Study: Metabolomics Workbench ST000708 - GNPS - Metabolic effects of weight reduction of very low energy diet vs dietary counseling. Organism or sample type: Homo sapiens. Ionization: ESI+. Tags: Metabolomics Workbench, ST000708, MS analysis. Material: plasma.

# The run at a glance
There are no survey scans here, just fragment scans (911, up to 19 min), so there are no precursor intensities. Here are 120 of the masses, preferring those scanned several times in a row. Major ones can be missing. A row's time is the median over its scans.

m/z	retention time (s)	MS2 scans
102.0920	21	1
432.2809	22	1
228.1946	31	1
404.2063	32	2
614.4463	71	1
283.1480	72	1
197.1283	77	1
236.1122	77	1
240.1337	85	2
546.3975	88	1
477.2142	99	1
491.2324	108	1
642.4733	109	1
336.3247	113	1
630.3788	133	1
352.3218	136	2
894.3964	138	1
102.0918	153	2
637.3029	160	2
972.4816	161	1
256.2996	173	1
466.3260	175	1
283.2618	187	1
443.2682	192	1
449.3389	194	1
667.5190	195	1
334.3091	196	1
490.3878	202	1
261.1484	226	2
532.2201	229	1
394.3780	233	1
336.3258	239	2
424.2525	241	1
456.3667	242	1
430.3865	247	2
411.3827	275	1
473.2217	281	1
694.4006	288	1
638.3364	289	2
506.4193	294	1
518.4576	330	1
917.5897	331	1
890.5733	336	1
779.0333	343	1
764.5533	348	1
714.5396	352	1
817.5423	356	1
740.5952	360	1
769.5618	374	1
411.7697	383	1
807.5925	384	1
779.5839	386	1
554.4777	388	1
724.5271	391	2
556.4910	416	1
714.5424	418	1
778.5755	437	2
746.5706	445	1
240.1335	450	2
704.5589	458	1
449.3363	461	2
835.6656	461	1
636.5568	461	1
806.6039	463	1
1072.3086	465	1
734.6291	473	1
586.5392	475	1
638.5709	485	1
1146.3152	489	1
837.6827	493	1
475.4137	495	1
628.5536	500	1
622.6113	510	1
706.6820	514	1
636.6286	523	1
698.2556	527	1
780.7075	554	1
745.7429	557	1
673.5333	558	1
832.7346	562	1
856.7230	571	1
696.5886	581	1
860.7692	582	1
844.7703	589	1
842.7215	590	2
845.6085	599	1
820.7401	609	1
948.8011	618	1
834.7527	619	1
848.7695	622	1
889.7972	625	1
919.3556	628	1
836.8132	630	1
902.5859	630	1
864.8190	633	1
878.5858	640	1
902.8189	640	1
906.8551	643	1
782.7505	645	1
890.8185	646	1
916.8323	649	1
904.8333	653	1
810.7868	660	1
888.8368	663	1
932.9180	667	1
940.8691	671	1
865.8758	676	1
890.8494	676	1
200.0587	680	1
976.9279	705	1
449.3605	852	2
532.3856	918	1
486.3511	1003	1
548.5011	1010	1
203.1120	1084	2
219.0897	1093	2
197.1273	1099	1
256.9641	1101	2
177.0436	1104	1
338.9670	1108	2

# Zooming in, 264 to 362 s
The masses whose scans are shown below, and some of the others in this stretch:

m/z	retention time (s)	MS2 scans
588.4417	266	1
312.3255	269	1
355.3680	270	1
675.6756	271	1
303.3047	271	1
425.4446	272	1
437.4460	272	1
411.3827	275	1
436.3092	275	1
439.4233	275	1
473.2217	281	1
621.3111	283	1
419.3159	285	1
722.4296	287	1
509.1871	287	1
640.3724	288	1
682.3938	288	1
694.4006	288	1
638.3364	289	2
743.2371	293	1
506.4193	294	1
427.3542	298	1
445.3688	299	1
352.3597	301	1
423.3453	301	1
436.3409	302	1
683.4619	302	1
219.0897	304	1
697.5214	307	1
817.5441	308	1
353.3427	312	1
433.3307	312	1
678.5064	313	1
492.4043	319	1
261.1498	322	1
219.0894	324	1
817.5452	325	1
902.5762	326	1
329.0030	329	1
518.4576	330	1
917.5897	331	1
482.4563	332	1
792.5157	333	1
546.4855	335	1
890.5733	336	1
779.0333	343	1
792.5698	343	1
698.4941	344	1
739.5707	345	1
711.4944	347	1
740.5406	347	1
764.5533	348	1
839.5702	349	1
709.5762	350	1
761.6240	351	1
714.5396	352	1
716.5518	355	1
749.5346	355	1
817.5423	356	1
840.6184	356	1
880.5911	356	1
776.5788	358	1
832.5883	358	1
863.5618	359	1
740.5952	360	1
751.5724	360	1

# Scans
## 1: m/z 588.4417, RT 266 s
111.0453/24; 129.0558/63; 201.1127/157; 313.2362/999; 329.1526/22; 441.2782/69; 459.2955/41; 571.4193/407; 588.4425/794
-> Best ion formula, uncertain: C32H62NO8+.
Peak formulas, by exact mass:
  m/z 201.1127 C10H17O4+
  m/z 313.2362 C18H33O4+
  m/z 459.2955 C24H43O8+
  m/z 571.4193 C32H59O8+ (loss of NH3)
  m/z 588.4425 precursor

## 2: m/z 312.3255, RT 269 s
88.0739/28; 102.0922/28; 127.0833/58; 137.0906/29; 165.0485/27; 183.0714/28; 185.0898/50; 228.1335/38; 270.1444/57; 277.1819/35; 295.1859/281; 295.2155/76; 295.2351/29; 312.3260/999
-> Best ion formula, uncertain: C20H42NO+. This spectrum alone may not be enough to confirm it.

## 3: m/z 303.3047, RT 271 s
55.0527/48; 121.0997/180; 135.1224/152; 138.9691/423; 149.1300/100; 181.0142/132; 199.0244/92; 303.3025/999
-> Best ion formula, uncertain: C22H39+. Possibly formed in the source.

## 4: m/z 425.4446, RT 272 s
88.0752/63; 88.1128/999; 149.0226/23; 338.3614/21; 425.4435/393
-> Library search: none. Formula candidates: C27H57N2O+ 0.12. Fragments with one fitting formula: 88.1128 C5H14N+, 88.0752 C4H10NO+.

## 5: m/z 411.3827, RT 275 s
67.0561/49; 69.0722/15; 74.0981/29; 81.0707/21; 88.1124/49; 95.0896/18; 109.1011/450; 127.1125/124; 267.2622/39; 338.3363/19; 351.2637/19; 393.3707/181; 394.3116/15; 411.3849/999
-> Best ion formula, uncertain: C26H51O3+. A better scan would help confirm this.
Peak formulas, by exact mass:
  m/z 81.0707 C6H9+
  m/z 109.1011 C8H13+
  m/z 127.1125 C8H15O+
  m/z 393.3707 C26H49O2+ (loss of H2O)
  m/z 411.3849 precursor

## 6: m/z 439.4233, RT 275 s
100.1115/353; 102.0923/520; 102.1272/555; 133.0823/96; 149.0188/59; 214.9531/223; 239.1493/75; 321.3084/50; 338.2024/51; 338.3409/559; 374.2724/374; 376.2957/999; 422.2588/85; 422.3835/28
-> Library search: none. No formula scored well. Fragments with one fitting formula: 102.1272 C6H16N+, 100.1115 C6H14N+.

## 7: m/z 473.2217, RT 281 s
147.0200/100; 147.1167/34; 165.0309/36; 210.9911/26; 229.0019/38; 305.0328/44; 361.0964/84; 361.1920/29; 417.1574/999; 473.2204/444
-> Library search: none. Formula candidates: C23H39O6P2+ 0.35. Losses from the precursor: C4H8 to 417.1574.

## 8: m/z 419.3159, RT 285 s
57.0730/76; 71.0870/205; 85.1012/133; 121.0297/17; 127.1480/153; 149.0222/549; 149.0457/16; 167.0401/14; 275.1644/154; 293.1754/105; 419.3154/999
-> Likely Diisononyl phthalate, CC(C)CCCCCCOC(=O)c1ccccc1C(=O)OCCCCCCC(C)C or a close isomer (C26H42O4, [M+H]+). Likely class: Benzene and substituted derivatives.
Peak formulas, by exact mass:
  m/z 85.1012 C6H13+
  m/z 127.1480 C9H19+
  m/z 149.0222 C8H5O3+
  m/z 275.1644 C17H23O3+
  m/z 293.1754 C17H25O4+
  m/z 419.3154 precursor
Structure candidates for C26H42O4 [M+H]+, most likely first:
  Diisononyl phthalate, CC(C)CCCCCCOC(=O)c1ccccc1C(=O)OCCCCCCC(C)C 44%
  Bis(3,5,5-trimethylhexyl) phthalate, CC(CCOC(=O)c1ccccc1C(=O)OCCC(C)CC(C)(C)C)CC(C)(C)C 8%
  none of these 48%

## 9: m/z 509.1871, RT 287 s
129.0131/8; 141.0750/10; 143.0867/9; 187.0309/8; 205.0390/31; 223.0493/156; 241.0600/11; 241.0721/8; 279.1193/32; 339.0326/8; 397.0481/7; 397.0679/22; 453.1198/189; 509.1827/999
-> Likely metal adduct ion.

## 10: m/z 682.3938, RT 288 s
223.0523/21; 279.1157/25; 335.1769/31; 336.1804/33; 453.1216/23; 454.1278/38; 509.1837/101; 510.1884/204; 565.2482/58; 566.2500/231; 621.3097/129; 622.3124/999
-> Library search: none. Formula candidates: C39H56NO9+ 0.11.

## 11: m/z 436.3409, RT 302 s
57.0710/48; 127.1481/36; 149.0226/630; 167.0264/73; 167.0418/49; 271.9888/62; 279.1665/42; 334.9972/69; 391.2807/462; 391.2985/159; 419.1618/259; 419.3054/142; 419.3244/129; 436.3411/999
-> Composition C26H46NO4+; not identified further. A better scan would help confirm this.

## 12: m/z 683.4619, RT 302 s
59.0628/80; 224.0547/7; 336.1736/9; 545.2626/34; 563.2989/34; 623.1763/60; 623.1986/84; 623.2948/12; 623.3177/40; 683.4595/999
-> Best ion formula, uncertain: C36H69NaO8P+. This ion alone may not settle the call.

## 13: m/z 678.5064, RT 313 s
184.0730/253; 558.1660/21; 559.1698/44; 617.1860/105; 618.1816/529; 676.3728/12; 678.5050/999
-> Composition C36H73NO8P+; not identified further.

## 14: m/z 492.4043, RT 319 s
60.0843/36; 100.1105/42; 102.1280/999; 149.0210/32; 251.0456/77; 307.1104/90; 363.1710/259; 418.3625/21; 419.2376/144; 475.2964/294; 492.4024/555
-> Best ion formula, uncertain: C30H54NO4+. This spectrum alone may not be enough to confirm it.

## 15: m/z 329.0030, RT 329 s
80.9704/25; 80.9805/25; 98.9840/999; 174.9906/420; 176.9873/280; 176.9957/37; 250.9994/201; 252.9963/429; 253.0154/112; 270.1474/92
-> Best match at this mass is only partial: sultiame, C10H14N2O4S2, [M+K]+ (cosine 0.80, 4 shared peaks). No formula scored well.

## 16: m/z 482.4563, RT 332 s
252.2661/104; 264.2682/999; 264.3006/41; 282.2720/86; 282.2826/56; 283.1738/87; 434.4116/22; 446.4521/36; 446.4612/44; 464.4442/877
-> A weak lead: Cer 30:1;O2, C30H59NO3, [M+H]+.
Peak formulas, by exact mass:
  m/z 264.2682 C18H34N+
  m/z 464.4442 C30H58NO2+ (loss of H2O)

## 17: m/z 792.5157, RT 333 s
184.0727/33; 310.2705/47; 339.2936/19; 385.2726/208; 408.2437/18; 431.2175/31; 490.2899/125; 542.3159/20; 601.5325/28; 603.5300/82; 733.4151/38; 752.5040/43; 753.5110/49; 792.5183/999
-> Best ion formula, uncertain: C44H75NO9P+. This ion alone may not settle the call.
Peak formulas, by exact mass:
  m/z 184.0727 C5H15NO4P+
  m/z 431.2175 C21H36O7P+
  m/z 490.2899 C24H45NO7P+
  m/z 601.5325 C43H69O+
  m/z 603.5300 C39H71O4+
  m/z 792.5183 precursor

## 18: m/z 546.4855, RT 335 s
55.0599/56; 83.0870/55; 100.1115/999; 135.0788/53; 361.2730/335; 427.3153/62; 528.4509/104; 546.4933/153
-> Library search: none. Formula candidates: C35H64NO3+ 0.20. Fragments with one fitting formula: 100.1115 C6H14N+.

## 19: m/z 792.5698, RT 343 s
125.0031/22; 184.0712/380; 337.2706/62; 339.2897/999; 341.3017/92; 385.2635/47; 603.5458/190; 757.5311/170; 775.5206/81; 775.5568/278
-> Ion C42H83NO10P+, likely [M+NH4]+ of C42H79O10P; structure open. Likely class: Glycerophospholipids. A better scan would help confirm this.
Peak formulas, by exact mass:
  m/z 339.2897 C21H39O3+
  m/z 603.5458 C36H76O4P+

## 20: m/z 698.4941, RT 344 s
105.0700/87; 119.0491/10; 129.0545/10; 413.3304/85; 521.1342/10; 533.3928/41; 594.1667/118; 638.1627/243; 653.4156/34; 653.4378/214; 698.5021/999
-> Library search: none. No formula scored well. Losses from the precursor: C2H7N to 653.4378. Fragments with one fitting formula: 105.0700 C8H9+.

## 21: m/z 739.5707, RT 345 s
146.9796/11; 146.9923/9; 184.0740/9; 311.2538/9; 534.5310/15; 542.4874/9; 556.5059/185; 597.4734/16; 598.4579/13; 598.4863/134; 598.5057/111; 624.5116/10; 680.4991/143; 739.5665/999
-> Ion C40H81N2NaO6P+, likely [M+Na]+ of C40H81N2O6P; structure open.
Peak formulas, by exact mass:
  m/z 311.2538 C17H36NaO3+
  m/z 542.4874 C34H65NNaO2+
  m/z 680.4991 C37H72NNaO6P+ (loss of C3H9N)
  m/z 739.5665 precursor

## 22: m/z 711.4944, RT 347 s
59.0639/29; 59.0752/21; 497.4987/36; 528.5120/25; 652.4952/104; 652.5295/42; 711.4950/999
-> Best ion formula, uncertain: C42H67N2O7+. This ion alone may not settle the call.

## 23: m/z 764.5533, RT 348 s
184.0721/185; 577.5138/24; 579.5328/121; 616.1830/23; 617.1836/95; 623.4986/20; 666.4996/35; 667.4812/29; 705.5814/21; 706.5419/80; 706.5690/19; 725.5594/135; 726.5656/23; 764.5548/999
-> Best ion formula, uncertain: C44H79NO7P+. A better scan would help confirm this.

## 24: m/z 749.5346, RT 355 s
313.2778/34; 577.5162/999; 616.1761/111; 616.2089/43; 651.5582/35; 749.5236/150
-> Best ion formula, uncertain: C40H78O10P+.
Peak formulas, by exact mass:
  m/z 577.5162 C37H69O4+
  m/z 749.5236 precursor

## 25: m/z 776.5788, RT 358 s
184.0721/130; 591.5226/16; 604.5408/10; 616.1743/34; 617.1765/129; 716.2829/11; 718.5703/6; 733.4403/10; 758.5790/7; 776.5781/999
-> Best ion formula, uncertain: C42H83NO9P+.

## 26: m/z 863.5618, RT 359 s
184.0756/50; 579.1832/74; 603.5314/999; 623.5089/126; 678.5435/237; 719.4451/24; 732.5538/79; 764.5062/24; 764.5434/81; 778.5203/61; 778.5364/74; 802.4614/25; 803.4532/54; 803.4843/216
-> Ion C45H84O13P+, likely [M+H]+ of C45H83O13P; structure open. A better scan would help confirm this.
Peak formulas, by exact mass:
  m/z 603.5314 C39H71O4+
  m/z 623.5089 C34H71O9+
  m/z 678.5435 C41H74O7+•

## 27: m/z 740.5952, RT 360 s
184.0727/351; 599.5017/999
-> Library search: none. Formula candidates: C43H83NO6P+ 0.34.

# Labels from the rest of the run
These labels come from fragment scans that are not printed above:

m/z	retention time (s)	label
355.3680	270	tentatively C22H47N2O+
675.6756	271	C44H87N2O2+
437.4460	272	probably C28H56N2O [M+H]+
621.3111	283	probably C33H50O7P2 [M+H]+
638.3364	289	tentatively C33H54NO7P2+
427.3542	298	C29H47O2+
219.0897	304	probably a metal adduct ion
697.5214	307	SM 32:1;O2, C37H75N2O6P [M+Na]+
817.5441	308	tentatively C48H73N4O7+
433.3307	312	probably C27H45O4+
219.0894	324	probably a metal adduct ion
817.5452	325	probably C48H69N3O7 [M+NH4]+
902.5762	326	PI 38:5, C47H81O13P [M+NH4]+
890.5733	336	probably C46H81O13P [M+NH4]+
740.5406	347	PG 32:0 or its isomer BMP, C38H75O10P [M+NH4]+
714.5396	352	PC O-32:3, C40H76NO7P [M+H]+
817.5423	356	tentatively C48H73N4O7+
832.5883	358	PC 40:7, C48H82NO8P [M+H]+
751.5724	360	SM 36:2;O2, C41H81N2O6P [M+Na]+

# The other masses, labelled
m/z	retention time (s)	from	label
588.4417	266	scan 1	tentatively C32H62NO8+
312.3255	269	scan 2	tentatively C20H42NO+
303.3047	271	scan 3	tentatively C22H39+
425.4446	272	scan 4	not assigned
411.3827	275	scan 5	tentatively C26H51O3+
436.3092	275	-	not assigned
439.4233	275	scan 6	not assigned
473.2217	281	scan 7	not assigned
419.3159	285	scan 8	likely Diisononyl phthalate or an isomer, C26H42O4 [M+H]+, usually a lab contaminant
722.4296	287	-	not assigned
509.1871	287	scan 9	probably a metal adduct ion
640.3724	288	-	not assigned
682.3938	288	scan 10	not assigned
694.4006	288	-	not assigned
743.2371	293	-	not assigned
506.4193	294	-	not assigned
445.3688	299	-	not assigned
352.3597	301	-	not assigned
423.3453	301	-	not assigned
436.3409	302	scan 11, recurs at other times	probably C26H46NO4+ (perhaps background, or a peak's tail)
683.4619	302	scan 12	tentatively C36H69NaO8P+
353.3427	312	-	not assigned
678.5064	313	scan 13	probably C36H73NO8P+
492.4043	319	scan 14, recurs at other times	tentatively C30H54NO4+ (perhaps background, or a peak's tail)
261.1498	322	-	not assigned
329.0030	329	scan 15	not assigned
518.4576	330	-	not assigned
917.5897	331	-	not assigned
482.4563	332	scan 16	tentatively Cer 30:1;O2, C30H59NO3 [M+H]+
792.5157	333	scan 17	tentatively C44H75NO9P+
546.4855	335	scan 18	not assigned
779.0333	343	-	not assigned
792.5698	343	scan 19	probably C42H79O10P [M+NH4]+
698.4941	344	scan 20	not assigned
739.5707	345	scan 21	probably C40H81N2O6P [M+Na]+
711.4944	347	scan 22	tentatively C42H67N2O7+
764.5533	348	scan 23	tentatively C44H79NO7P+
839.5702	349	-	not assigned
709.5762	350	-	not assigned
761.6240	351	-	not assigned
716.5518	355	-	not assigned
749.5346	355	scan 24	tentatively C40H78O10P+
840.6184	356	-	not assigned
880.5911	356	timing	probably [M+NH4]+ of the molecule that gives 863.5618 (C45H83O13P)
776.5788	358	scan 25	tentatively C42H83NO9P+
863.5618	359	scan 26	probably C45H83O13P [M+H]+
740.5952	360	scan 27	not assigned

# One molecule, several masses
- At 359 s, 2 masses probably come from one molecule, C45H83O13P: 863.5618 [M+H]+ and 880.5911 [M+NH4]+.